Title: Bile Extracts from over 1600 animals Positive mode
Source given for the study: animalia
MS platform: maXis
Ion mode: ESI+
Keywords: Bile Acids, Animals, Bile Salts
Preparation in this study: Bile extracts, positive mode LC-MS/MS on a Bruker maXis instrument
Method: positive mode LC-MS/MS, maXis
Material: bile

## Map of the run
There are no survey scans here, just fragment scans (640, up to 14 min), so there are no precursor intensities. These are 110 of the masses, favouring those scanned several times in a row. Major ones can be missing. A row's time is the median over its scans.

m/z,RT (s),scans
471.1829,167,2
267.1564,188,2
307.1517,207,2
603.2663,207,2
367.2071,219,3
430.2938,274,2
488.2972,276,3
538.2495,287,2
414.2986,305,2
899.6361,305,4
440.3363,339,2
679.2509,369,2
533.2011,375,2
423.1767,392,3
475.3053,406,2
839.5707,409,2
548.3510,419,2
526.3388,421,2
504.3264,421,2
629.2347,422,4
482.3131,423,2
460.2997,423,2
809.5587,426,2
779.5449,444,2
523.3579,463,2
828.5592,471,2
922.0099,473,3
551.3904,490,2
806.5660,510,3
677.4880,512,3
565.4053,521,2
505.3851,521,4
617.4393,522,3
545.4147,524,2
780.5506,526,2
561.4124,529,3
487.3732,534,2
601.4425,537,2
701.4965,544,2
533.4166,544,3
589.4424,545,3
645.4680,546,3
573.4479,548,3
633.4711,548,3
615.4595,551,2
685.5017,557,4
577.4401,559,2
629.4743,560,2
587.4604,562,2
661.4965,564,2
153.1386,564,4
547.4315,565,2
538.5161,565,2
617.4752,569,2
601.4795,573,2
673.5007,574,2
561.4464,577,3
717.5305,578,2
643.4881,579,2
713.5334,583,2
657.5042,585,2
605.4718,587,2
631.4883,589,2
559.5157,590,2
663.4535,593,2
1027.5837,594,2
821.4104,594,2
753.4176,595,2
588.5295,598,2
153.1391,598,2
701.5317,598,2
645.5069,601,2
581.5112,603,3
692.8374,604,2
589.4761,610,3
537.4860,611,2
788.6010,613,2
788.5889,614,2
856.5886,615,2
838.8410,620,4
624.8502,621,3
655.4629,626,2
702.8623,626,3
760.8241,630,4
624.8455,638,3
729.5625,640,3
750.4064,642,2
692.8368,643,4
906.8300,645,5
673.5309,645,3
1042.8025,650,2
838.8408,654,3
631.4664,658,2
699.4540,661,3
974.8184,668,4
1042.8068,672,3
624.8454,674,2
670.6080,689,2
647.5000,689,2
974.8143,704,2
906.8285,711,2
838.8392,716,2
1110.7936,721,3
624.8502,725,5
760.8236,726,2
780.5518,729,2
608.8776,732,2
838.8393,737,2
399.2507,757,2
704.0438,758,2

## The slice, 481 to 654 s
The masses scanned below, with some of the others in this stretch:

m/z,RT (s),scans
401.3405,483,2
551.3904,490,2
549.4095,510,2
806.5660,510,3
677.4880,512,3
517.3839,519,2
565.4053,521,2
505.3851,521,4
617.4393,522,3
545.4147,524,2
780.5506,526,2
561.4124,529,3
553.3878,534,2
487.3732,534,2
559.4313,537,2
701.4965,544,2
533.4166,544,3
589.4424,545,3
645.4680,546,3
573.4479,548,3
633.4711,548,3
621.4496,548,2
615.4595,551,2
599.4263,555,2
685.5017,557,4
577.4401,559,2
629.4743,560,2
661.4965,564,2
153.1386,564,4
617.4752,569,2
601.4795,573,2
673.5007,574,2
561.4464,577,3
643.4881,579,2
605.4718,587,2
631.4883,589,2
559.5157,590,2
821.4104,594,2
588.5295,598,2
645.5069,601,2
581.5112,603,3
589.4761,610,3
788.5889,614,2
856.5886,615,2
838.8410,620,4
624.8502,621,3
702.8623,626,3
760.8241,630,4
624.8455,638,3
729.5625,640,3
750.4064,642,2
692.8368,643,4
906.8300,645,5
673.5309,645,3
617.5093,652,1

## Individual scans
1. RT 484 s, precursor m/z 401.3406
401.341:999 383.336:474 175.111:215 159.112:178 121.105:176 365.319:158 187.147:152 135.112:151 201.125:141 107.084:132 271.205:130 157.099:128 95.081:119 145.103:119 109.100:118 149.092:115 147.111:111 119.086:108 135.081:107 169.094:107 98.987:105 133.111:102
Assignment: Composition C27H45O2+; not identified further.

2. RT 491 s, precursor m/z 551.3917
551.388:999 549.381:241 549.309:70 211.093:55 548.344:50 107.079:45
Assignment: Ion formula probably C30H56NaO7+. A better scan would help confirm this.

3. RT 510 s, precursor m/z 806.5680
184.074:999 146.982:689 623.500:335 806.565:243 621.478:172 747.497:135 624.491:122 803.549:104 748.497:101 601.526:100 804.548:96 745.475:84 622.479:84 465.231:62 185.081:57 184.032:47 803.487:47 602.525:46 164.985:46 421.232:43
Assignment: Ion C46H81NO8P+, likely [M+H]+ of C46H80NO8P; structure open. Class: Glycerophospholipids.
Annotated peaks:
- 806.565 C46H81NO8P+ (precursor)
- 748.497 C42H71NO8P+
- 747.497 C43H72O8P+
- 621.478 C40H63NO4+•
- 185.081 C9H13O4+
- 184.074 C5H15NO4P+

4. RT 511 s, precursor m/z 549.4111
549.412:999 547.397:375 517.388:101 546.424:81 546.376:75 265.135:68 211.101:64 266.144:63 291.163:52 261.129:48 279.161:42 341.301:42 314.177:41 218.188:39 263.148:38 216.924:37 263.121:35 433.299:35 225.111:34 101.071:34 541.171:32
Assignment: Losses from the precursor: CH4O to 517.388. Fragments with one fitting formula: 101.071 C4H9N2O+.

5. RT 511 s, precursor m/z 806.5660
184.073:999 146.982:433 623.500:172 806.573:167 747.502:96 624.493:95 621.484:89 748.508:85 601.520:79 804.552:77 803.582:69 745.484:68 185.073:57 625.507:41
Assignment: Ion C46H81NO8P+, likely [M+H]+ of C46H80NO8P; structure open.
Annotated peaks:
- 806.573 C46H81NO8P+ (precursor)
- 601.520 C39H69O4+
- 184.073 C5H15NO4P+

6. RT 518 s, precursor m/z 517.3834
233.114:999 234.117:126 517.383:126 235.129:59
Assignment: Ion C30H54NaO5+, likely [M+Na]+ of C30H54O5; structure open.
Annotated peaks:
- 517.383 C30H54NaO5+ (precursor)
- 235.129 C12H20NaO3+
- 233.114 C12H18NaO3+

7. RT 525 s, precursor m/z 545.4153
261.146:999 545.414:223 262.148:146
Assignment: Ion C32H58NaO5+, likely [M+Na]+ of C32H58O5; structure open.
Chance of each structure for C32H58O5 [M+Na]+:
- CCCCCCCCCCCCCCCCCC(=O)OC1CCC(C)C23OC(C)C(CC(O)C12C)C3O (in silico) (0.04)
- CCCCCCCCCCCCCCCCCC(=O)OC1CCC(O)C2CC(=O)OC(C)CCCCC12 (in silico) (0.03)
- CCCCCCCCCCCCCCCCCOC1OC2OC3(C)CCC4C(C)CCC(C1C)C24OO3 (in silico) (0.03)
- other (0.90)
Annotated peaks:
- 545.414 C32H58NaO5+ (precursor)
- 261.146 C14H22NaO3+

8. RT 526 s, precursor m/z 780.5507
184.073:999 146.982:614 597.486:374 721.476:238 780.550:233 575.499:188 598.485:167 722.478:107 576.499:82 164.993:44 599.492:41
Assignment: Ion formula probably C42H80NNaO8P+. Class: Glycerophospholipids.
Annotated peaks:
- 780.550 C42H80NNaO8P+ (precursor)
- 721.476 C39H71NaO8P+
- 164.993 C2H7NaO5P+
- 146.982 C2H5NaO4P+

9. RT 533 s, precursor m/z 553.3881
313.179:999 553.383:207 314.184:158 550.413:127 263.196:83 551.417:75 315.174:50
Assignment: Ion formula probably C30H58NaO5S+.
Chance of each structure for C30H58O5S [M+Na]+:
- Didodecyl 3,3'-sulphinylbispropionate, CCCCCCCCCCCCOC(=O)CC[S+]([O-])CCC(=O)OCCCCCCCCCCCC (0.37)
- other (0.63)
Annotated peaks:
- 313.179 C15H30NaO3S+

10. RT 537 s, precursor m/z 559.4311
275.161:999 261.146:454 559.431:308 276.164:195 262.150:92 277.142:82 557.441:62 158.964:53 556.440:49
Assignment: Ion formula probably C33H60NaO5+. A better scan would help confirm this.
Annotated peaks:
- 559.431 C33H60NaO5+ (precursor)
- 275.161 C15H24NaO3+
- 261.146 C14H22NaO3+

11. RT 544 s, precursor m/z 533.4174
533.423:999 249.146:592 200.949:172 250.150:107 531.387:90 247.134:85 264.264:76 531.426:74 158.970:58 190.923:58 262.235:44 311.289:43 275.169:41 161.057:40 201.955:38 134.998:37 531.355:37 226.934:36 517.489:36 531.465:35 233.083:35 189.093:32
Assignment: Ion formula probably C33H57O5+.

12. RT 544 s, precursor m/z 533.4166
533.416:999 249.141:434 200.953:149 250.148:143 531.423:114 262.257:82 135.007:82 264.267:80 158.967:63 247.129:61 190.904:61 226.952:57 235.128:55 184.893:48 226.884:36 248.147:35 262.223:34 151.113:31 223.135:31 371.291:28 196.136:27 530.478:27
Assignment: Ion formula probably C31H58NaO5+. A better scan would help confirm this.

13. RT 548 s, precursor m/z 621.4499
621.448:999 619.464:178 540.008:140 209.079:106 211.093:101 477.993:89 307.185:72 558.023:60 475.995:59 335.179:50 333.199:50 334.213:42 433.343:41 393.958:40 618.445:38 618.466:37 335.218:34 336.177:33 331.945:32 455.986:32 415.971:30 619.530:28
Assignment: Ion formula probably C38H62NaO5+. This ion alone may not settle the call.

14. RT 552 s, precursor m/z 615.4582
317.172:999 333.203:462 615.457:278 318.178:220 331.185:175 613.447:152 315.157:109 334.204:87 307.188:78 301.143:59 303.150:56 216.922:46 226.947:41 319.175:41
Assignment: Ion formula probably C36H64NaO6+.
Chance of each structure for C36H64O6 [M+Na]+:
- CCCCCCCCCCCC=CCCC(O)C(O)CCC(O)C1CCC(CCCCCCCC2=CC(C)OC2=O)O1 (0.17)
- CCCCCCCCCCC(O)C1CCC(C2CCC(C(O)CCCCCCCCCCCC3=CC(C)OC3=O)O2)O1 (0.09)
- calamistrin E, CCCCCCCCCC=CCCC(O)C1CCC(C(O)CCCCCCCCCC(O)CCC2=CC(C)OC2=O)O1 (0.08)
- CCCCCCCCCCC(O)C1CCC(C2CCC(C(O)CCCCCCCCC(O)CC3=CC(C)OC3=O)C2)O1 (0.06)
- other (0.60)
Annotated peaks:
- 615.457 C36H64NaO6+ (precursor)
- 333.203 C18H30NaO4+
- 317.172 C17H26NaO4+
- 315.157 C17H24NaO4+
- 307.188 C16H28NaO4+

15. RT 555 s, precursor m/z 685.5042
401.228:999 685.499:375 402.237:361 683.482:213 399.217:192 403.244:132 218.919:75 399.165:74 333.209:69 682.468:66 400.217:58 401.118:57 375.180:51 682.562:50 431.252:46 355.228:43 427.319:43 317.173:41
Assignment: Ion formula probably C40H70NaO7+.
Annotated peaks:
- 685.499 C40H70NaO7+ (precursor)
- 403.244 C22H36NaO5+
- 402.237 C22H35NaO5+•
- 401.228 C22H34NaO5+
- 399.217 C22H32NaO5+
- 355.228 C23H31O3+

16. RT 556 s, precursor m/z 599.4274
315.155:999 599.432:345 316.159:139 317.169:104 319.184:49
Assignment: Ranked ion formulas (unconfirmed): C32H59N2O8+ 0.15.

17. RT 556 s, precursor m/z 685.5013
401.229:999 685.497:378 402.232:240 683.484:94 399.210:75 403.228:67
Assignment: Ion formula probably C40H70NaO7+.
Annotated peaks:
- 685.497 C40H70NaO7+ (precursor)
- 401.229 C22H34NaO5+

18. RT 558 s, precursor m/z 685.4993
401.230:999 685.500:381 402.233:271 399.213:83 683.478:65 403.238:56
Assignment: Ion formula probably C40H70NaO7+.
Annotated peaks:
- 685.500 C40H70NaO7+ (precursor)
- 401.230 C22H34NaO5+
- 399.213 C22H32NaO5+

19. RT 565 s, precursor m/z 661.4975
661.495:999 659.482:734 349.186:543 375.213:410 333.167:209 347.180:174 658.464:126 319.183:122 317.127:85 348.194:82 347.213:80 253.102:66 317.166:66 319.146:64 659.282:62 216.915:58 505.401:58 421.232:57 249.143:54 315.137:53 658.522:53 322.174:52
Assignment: Ranked ion formulas (unconfirmed): C35H69N2O9+ 0.09.

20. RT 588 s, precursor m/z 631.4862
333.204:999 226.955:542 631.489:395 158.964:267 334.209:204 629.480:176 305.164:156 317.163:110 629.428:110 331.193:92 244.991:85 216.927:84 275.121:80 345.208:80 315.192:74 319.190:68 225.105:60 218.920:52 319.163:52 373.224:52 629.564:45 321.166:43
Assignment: Ion formula probably C39H67O6+. A better scan would help confirm this.

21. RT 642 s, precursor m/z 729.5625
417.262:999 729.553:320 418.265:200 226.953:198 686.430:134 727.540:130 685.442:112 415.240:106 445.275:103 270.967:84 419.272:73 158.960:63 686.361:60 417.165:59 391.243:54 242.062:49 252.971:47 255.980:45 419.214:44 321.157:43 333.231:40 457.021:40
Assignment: Ion formula probably C45H77O7+.
Annotated peaks:
- 417.262 C25H37O5+
- 391.243 C30H31+

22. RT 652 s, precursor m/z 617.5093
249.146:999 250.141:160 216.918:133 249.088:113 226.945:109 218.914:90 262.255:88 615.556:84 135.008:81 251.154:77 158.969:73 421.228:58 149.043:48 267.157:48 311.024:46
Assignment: Ranked ion formulas (unconfirmed): C34H69N2O7+ 0.18.

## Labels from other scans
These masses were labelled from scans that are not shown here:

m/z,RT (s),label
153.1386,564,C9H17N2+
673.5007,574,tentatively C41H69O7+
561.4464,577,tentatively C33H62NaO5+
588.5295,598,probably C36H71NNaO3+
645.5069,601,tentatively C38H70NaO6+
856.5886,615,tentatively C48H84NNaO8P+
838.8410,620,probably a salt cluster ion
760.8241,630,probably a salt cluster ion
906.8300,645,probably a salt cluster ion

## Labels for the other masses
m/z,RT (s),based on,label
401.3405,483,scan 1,probably C27H45O2+
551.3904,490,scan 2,tentatively C30H56NaO7+
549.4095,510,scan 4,unlabelled
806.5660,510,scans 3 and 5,probably C46H80NO8P [M+H]+
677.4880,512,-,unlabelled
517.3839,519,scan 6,probably C30H54O5 [M+Na]+
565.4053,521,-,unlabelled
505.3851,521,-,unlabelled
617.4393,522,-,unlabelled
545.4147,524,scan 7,probably C32H58O5 [M+Na]+
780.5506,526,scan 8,tentatively C42H80NNaO8P+
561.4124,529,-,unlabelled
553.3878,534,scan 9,tentatively C30H58NaO5S+
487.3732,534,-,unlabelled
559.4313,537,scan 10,tentatively C33H60NaO5+
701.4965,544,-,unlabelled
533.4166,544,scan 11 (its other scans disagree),tentatively C33H57O5+
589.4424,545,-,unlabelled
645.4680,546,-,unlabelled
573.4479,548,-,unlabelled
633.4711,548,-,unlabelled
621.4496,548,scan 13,tentatively C38H62NaO5+
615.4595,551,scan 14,tentatively C36H64NaO6+
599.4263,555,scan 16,unlabelled
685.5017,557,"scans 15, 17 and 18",tentatively C40H70NaO7+
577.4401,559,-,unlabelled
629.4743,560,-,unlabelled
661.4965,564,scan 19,unlabelled
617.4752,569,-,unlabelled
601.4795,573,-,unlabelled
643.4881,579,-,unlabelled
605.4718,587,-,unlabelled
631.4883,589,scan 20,tentatively C39H67O6+
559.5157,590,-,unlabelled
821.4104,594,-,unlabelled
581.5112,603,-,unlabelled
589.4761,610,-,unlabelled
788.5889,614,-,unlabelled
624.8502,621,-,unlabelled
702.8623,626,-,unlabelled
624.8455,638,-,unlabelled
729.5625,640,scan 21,tentatively C45H77O7+
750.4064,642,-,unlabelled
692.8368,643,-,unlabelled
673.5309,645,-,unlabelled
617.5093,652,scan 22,unlabelled